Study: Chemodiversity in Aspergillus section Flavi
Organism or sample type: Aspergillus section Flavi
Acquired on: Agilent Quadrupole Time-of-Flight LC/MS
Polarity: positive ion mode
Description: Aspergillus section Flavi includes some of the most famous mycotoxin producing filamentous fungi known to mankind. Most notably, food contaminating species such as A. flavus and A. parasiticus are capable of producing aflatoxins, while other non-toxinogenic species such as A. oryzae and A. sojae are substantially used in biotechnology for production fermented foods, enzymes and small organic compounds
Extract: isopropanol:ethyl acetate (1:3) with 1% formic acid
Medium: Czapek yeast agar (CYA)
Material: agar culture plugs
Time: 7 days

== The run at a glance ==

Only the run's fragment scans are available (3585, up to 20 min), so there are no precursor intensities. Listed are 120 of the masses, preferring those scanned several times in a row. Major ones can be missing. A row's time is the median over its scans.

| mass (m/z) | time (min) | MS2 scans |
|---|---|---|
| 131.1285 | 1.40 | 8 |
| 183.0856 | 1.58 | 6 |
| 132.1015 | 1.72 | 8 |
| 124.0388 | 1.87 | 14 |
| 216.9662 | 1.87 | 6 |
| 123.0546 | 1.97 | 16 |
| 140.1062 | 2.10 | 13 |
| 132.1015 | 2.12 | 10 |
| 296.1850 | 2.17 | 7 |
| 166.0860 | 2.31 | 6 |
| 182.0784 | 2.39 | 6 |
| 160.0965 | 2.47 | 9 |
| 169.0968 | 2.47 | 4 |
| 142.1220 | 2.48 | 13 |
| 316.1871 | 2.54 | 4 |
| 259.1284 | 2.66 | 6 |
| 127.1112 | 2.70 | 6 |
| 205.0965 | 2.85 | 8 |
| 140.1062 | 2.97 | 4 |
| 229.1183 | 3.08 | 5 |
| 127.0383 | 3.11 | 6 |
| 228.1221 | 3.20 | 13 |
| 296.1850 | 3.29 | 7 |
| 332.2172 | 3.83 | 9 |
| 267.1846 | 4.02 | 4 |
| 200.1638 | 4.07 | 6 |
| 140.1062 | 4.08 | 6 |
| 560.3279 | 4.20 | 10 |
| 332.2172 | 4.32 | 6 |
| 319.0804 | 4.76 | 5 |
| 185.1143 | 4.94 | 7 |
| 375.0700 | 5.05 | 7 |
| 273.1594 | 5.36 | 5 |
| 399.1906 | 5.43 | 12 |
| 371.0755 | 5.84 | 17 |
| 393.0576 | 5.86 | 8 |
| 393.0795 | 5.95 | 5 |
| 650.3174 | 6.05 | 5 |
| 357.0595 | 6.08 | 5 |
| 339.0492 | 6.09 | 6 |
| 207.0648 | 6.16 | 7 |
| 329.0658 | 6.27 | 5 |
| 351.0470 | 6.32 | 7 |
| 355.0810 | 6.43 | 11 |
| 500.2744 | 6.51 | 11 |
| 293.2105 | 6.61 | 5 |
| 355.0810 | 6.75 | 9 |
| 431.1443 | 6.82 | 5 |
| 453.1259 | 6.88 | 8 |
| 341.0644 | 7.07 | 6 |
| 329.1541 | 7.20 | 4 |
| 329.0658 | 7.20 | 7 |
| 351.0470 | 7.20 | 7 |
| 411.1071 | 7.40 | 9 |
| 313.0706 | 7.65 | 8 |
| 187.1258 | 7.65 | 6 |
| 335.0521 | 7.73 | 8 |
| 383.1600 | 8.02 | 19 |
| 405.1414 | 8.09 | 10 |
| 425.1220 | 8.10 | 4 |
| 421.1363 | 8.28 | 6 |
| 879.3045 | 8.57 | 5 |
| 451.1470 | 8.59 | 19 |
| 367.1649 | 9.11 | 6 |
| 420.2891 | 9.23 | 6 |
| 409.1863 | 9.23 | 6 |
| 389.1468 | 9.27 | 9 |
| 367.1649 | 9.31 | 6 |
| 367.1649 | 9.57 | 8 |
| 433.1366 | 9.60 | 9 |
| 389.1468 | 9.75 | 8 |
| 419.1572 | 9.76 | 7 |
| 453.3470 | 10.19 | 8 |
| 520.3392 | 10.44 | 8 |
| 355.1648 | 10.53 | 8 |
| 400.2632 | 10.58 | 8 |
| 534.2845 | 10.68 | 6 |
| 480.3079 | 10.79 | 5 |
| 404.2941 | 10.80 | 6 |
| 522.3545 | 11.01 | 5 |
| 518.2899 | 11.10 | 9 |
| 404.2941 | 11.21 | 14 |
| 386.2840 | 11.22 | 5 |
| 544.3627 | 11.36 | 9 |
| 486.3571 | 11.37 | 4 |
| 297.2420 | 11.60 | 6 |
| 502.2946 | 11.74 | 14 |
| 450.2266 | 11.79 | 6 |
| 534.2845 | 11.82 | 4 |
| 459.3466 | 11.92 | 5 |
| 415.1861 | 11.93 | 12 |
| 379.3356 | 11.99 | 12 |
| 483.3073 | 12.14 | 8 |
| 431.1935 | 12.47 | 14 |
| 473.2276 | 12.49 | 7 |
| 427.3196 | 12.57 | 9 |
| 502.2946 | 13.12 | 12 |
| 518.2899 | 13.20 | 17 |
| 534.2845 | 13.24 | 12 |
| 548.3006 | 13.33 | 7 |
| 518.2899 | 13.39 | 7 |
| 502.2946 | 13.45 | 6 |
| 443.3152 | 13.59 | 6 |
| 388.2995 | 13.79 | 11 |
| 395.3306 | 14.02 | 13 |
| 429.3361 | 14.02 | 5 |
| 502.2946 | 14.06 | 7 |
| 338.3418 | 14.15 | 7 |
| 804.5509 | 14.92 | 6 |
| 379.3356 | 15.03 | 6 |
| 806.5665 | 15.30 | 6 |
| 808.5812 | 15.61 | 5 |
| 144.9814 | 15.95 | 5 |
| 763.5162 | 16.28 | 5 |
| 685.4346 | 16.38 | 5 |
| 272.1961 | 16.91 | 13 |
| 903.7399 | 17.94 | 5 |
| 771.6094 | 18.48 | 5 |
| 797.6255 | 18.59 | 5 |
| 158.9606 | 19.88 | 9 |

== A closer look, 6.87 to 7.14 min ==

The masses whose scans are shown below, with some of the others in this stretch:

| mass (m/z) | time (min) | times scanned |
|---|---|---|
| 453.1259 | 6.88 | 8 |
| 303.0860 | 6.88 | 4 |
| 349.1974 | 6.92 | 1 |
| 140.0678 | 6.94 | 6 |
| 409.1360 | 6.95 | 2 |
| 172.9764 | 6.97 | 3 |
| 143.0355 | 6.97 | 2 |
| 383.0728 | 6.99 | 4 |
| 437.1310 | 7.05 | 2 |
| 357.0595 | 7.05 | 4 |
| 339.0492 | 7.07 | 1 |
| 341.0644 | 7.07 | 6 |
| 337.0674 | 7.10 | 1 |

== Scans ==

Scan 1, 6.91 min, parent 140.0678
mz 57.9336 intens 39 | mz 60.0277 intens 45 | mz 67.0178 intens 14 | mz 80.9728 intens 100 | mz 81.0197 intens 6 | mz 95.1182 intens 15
Best ion formula, uncertain: C5H11NNaO2+. A better scan would help confirm this. Much of the strong signal is not assigned to this ion.

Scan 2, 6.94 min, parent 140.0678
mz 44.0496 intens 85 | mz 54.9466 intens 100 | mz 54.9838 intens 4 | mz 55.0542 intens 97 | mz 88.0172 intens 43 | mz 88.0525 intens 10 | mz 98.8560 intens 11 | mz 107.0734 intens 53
Best ion formula, uncertain: C5H11NNaO2+. A better scan would help confirm this.

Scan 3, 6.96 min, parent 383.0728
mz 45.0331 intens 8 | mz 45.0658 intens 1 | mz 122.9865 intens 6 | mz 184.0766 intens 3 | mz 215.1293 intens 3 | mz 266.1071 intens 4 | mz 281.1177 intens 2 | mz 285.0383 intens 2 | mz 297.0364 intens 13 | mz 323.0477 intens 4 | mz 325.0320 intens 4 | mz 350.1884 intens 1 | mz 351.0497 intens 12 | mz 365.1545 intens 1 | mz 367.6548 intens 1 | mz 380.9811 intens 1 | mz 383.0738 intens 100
Best ion formula, uncertain: C18H16NaO8+.

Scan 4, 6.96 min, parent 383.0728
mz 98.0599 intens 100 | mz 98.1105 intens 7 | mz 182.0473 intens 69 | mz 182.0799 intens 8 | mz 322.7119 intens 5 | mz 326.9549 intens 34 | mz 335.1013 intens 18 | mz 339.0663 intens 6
Best ion formula, uncertain: C18H16NaO8+. A better scan would help confirm this. Much of the strong signal is not assigned to this ion.

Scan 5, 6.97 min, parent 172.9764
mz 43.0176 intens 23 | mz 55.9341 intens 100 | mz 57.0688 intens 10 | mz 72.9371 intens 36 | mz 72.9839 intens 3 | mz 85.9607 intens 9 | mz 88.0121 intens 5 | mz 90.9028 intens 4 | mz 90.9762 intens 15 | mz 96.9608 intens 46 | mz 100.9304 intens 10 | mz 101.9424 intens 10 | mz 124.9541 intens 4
Reads as inorganic or metal-containing ion.

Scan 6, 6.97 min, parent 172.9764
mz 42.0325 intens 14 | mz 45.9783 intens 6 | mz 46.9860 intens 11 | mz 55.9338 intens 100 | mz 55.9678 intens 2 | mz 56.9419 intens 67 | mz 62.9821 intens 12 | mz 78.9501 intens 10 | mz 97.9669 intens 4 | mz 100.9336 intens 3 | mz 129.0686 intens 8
Reads as inorganic or metal-containing ion.

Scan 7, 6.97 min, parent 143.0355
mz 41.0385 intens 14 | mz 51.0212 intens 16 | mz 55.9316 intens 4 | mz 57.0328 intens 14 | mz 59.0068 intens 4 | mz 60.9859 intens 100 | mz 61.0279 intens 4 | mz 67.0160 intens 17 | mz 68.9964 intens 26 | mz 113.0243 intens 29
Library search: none. No confident formula. Losses from the precursor: CH2O to 113.0243. Fragments with one fitting formula: 41.0385 C3H5+.

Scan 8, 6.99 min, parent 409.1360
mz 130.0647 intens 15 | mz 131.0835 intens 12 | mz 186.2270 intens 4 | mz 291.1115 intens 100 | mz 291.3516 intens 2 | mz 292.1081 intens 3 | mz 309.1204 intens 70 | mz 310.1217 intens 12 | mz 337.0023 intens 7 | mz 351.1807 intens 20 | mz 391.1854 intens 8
C20H22N2NaO6+; most likely C20H22N2O6 as [M+Na]+. No structure assigned. This ion alone may not settle the call.
Peak formulas, by exact mass: 130.0647 = C9H8N+

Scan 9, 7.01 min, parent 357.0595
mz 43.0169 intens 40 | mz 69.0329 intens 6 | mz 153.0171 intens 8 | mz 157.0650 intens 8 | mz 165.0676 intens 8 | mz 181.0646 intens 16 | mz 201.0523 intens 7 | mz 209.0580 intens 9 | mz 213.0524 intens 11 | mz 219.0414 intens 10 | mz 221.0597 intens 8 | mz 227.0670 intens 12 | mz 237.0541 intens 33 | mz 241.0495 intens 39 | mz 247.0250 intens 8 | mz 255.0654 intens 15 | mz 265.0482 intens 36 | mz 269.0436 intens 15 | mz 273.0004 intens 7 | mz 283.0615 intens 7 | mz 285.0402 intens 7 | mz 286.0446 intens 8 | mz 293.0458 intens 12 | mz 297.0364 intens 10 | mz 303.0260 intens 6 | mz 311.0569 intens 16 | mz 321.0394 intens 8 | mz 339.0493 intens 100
C18H13O8+; most likely C18H12O8 as [M+H]+. No structure assigned.
Peak formulas, by exact mass: 339.0493 = C18H11O7+ | 297.0364 = C16H9O6+ | 285.0402 = C15H9O6+ | 269.0436 = C15H9O5+ | 265.0482 = C16H9O4+ | 255.0654 = C15H11O4+ | 241.0495 = C14H9O4+ | 237.0541 = C15H9O3+ | 221.0597 = C15H9O2+ | 209.0580 = C14H9O2+ | 181.0646 = C13H9O+ | 157.0650 = C11H9O+ | 153.0171 = C7H5O4+ | 69.0329 = C4H5O+ | 43.0169 = C2H3O+

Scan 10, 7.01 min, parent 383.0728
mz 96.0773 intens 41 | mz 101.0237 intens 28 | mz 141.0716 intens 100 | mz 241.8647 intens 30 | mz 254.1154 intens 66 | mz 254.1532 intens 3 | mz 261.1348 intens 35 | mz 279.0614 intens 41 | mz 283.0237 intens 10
Best ion formula, uncertain: C18H16NaO8+. A better scan would help confirm this. Much of the strong signal is not assigned to this ion.

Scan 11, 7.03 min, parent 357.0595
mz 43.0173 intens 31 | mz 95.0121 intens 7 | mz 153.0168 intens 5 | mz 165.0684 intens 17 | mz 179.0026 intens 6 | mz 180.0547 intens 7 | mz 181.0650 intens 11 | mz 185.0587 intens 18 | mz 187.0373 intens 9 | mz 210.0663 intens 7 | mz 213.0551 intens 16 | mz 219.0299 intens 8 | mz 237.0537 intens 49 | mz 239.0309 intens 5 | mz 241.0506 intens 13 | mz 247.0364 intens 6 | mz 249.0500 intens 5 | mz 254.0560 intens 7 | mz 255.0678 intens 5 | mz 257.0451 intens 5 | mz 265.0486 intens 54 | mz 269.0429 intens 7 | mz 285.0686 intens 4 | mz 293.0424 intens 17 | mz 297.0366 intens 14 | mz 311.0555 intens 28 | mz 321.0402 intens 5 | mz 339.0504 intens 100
Composition C18H13O8+; not identified further.
Peak formulas, by exact mass: 339.0504 = C18H11O7+ | 311.0555 = C17H11O6+ | 297.0366 = C16H9O6+ | 293.0424 = C17H9O5+ | 269.0429 = C15H9O5+ | 265.0486 = C16H9O4+ | 257.0451 = C14H9O5+ | 241.0506 = C14H9O4+ | 237.0537 = C15H9O3+ | 213.0551 = C13H9O3+ | 187.0373 = C11H7O3+ | 185.0587 = C12H9O2+ | 181.0650 = C13H9O+ | 165.0684 = C13H9+ | 153.0168 = C7H5O4+ | 95.0121 = C5H3O2+ | 43.0173 = C2H3O+

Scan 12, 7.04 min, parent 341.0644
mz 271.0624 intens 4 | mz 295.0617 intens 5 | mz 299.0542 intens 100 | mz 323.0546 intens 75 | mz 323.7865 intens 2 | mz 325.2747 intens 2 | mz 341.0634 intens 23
C18H13O7+; most likely C18H12O7 as [M+H]+. No structure assigned.
Peak formulas, by exact mass: 341.0634 = C18H13O7+ precursor | 323.0546 = C18H11O6+ | 299.0542 = C16H11O6+
Candidates for C18H12O7 [M+H]+, with the chance of each: Versicolorin B, O=C1c2cc(O)cc(O)c2C(=O)c2c1cc1c(c2O)C2CCOC2O1 0.26 | something else 0.74

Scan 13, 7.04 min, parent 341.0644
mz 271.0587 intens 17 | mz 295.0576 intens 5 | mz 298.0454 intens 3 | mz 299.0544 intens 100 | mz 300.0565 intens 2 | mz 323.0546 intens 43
C18H13O7+; most likely C18H12O7 as [M+H]+. No structure assigned.
Peak formulas, by exact mass: 323.0546 = C18H11O6+ | 299.0544 = C16H11O6+ | 295.0576 = C17H11O5+ | 271.0587 = C15H11O5+
Candidates for C18H12O7 [M+H]+, with the chance of each: Versicolorin B, O=C1c2cc(O)cc(O)c2C(=O)c2c1cc1c(c2O)C2CCOC2O1 0.26 | something else 0.74

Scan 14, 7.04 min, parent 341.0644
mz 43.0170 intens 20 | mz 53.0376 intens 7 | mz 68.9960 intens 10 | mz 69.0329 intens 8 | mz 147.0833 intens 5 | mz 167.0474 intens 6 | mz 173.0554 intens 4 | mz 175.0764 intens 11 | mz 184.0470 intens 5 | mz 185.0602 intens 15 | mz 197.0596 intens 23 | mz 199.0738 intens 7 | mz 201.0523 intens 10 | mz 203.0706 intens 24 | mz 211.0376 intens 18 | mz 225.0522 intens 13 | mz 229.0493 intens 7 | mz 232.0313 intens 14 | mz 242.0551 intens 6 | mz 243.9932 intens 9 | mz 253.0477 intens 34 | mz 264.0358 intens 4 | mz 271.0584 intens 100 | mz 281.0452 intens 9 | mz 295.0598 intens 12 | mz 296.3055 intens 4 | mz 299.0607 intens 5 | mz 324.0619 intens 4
C18H13O7+; most likely C18H12O7 as [M+H]+. No structure assigned.
Peak formulas, by exact mass: 295.0598 = C17H11O5+ | 281.0452 = C16H9O5+ | 271.0584 = C15H11O5+ | 253.0477 = C15H9O4+ | 229.0493 = C13H9O4+ | 211.0376 = C13H7O3+ | 197.0596 = C13H9O2+ | 185.0602 = C12H9O2+ | 69.0329 = C4H5O+ | 68.9960 = C3HO2+ | 53.0376 = C4H5+ | 43.0170 = C2H3O+
Candidates for C18H12O7 [M+H]+, with the chance of each: O=C1C=C(O)Cc2c1c(O)c1c(O)c3c(cc1c2O)OC1OC=CC31 0.47 | something else 0.53

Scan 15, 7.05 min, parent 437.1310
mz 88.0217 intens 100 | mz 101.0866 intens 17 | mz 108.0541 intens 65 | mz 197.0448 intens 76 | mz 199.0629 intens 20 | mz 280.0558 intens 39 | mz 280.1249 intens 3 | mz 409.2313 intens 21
Best ion formula, uncertain: C21H22N2NaO7+. This ion alone may not settle the call.
Peak formulas, by exact mass: 280.0558 = C14H11NNaO4+ | 199.0629 = C12H9NO2+• | 197.0448 = C9H9O5+

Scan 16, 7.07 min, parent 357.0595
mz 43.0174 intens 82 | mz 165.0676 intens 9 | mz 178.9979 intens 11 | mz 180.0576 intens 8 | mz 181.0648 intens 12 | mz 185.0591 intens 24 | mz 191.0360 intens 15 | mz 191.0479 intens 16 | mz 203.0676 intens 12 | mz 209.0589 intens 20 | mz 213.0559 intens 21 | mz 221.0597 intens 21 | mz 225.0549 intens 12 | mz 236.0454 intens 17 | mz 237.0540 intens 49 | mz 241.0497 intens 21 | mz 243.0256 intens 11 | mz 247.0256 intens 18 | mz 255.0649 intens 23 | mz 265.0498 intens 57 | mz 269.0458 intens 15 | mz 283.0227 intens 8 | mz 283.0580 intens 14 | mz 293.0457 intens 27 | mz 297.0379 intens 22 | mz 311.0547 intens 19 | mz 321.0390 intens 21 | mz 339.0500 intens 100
C18H13O8+; most likely C18H12O8 as [M+H]+. No structure assigned.
Peak formulas, by exact mass: 339.0500 = C18H11O7+ | 311.0547 = C17H11O6+ | 297.0379 = C16H9O6+ | 283.0580 = C16H11O5+ | 265.0498 = C16H9O4+ | 255.0649 = C15H11O4+ | 241.0497 = C14H9O4+ | 237.0540 = C15H9O3+ | 236.0454 = C15H8O3+• | 225.0549 = C14H9O3+ | 221.0597 = C15H9O2+ | 209.0589 = C14H9O2+ | 185.0591 = C12H9O2+ | 181.0648 = C13H9O+ | 43.0174 = C2H3O+

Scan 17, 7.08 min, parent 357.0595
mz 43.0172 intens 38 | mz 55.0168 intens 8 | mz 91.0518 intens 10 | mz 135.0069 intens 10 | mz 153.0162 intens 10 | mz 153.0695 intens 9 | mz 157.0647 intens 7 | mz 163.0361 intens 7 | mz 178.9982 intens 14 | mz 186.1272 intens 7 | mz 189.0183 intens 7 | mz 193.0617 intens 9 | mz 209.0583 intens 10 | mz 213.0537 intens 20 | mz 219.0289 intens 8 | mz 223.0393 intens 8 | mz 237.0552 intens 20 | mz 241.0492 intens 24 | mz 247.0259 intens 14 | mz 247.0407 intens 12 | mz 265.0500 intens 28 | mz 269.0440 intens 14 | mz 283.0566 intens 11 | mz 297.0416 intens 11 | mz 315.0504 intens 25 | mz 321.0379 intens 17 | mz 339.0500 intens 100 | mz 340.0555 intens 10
C18H13O8+; most likely C18H12O8 as [M+H]+. No structure assigned.
Peak formulas, by exact mass: 339.0500 = C18H11O7+ | 315.0504 = C16H11O7+ | 269.0440 = C15H9O5+ | 265.0500 = C16H9O4+ | 241.0492 = C14H9O4+ | 237.0552 = C15H9O3+ | 219.0289 = C11H7O5+ | 213.0537 = C13H9O3+ | 209.0583 = C14H9O2+ | 157.0647 = C11H9O+ | 153.0695 = C12H9+ | 55.0168 = C3H3O+ | 43.0172 = C2H3O+
Candidates for C18H12O8 [M+H]+, with the chance of each: O=C(O)C=Cc1cc(O)c2oc(-c3ccc(O)c(O)c3)c(C(=O)O)c2c1 0.21 | Demethyltorosaflavone D, O=C(O)C=Cc1c(O)cc2oc(-c3ccc(O)c(O)c3)cc(=O)c2c1O 0.05 | O=C(O)C=Cc1c(O)cc(O)c2c(=O)cc(-c3ccc(O)c(O)c3)oc12 0.04 | something else 0.70

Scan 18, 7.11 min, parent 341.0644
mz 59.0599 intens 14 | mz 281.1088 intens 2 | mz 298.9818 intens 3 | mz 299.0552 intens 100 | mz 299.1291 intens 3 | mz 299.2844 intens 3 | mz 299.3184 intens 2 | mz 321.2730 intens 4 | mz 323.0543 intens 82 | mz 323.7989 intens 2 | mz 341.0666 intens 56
C18H13O7+; most likely C18H12O7 as [M+H]+. No structure assigned. A better scan would help confirm this.
Peak formulas, by exact mass: 341.0666 = C18H13O7+ precursor | 323.0543 = C18H11O6+ | 299.0552 = C16H11O6+
Candidates for C18H12O7 [M+H]+, with the chance of each: O=C1C=C(O)Cc2c1c(O)c1c(O)c3c(cc1c2O)OC1OC=CC31 0.43 | something else 0.57

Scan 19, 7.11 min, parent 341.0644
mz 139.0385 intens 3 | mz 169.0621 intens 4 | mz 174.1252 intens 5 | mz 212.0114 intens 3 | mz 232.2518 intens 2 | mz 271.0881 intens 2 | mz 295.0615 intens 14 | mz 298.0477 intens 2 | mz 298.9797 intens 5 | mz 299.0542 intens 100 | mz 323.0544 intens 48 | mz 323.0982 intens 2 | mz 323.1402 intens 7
C18H13O7+; most likely C18H12O7 as [M+H]+. No structure assigned. A better scan would help confirm this.
Peak formulas, by exact mass: 323.0544 = C18H11O6+ | 299.0542 = C16H11O6+
Candidates for C18H12O7 [M+H]+, with the chance of each: O=C1C=C(O)Cc2c1c(O)c1c(O)c3c(cc1c2O)OC1OC=CC31 0.43 | something else 0.57

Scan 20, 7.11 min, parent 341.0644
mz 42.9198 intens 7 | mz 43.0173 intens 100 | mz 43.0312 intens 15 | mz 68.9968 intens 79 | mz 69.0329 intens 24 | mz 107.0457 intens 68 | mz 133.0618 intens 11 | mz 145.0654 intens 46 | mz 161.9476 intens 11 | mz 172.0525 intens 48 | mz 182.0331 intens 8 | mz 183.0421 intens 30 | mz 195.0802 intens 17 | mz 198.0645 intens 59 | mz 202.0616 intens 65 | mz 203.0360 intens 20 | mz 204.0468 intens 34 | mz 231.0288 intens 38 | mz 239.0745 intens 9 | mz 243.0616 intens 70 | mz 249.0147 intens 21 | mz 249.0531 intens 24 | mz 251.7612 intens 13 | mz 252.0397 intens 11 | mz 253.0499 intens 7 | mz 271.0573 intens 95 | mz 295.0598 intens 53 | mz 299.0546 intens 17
Best ion formula, uncertain: C18H13O7+.
Peak formulas, by exact mass: 299.0546 = C16H11O6+ | 295.0598 = C17H11O5+ | 271.0573 = C15H11O5+ | 253.0499 = C15H9O4+ | 252.0397 = C15H8O4+• | 249.0531 = C16H9O3+ | 231.0288 = C12H7O5+ | 202.0616 = C12H10O3+• | 195.0802 = C14H11O+ | 172.0525 = C11H8O2+• | 145.0654 = C10H9O+ | 69.0329 = C4H5O+ | 68.9968 = C3HO2+ | 43.0173 = C2H3O+

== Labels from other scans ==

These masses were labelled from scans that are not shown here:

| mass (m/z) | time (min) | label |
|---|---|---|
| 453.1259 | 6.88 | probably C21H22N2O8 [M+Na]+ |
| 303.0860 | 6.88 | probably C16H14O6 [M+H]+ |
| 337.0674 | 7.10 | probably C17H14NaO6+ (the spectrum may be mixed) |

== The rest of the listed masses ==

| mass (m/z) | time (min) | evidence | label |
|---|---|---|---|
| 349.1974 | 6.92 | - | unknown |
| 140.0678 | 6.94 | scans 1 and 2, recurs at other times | tentatively C5H11NNaO2+ (the spectrum may be mixed) (perhaps background, or a peak's tail) |
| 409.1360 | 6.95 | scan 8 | probably C20H22N2O6 [M+Na]+ |
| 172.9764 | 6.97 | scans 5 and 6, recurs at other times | probably an inorganic or metal-containing ion (perhaps background, or a peak's tail) |
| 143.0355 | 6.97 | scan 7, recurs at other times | unknown (perhaps background, or a peak's tail) |
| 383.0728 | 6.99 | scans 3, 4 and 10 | tentatively C18H16NaO8+ |
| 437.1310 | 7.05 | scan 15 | tentatively C21H22N2NaO7+ |
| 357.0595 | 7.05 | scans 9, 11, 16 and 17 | probably C18H12O8 [M+H]+ |
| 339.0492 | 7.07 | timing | probably [M+H-H2O]+ of the molecule that gives 357.0595 (C18H12O8) |
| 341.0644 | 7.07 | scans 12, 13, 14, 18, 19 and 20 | probably C18H12O7 [M+H]+ |

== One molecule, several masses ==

- At 7.05 min, 2 masses probably come from one molecule, C18H12O8: 357.0595 [M+H]+ and 339.0492 [M+H-H2O]+.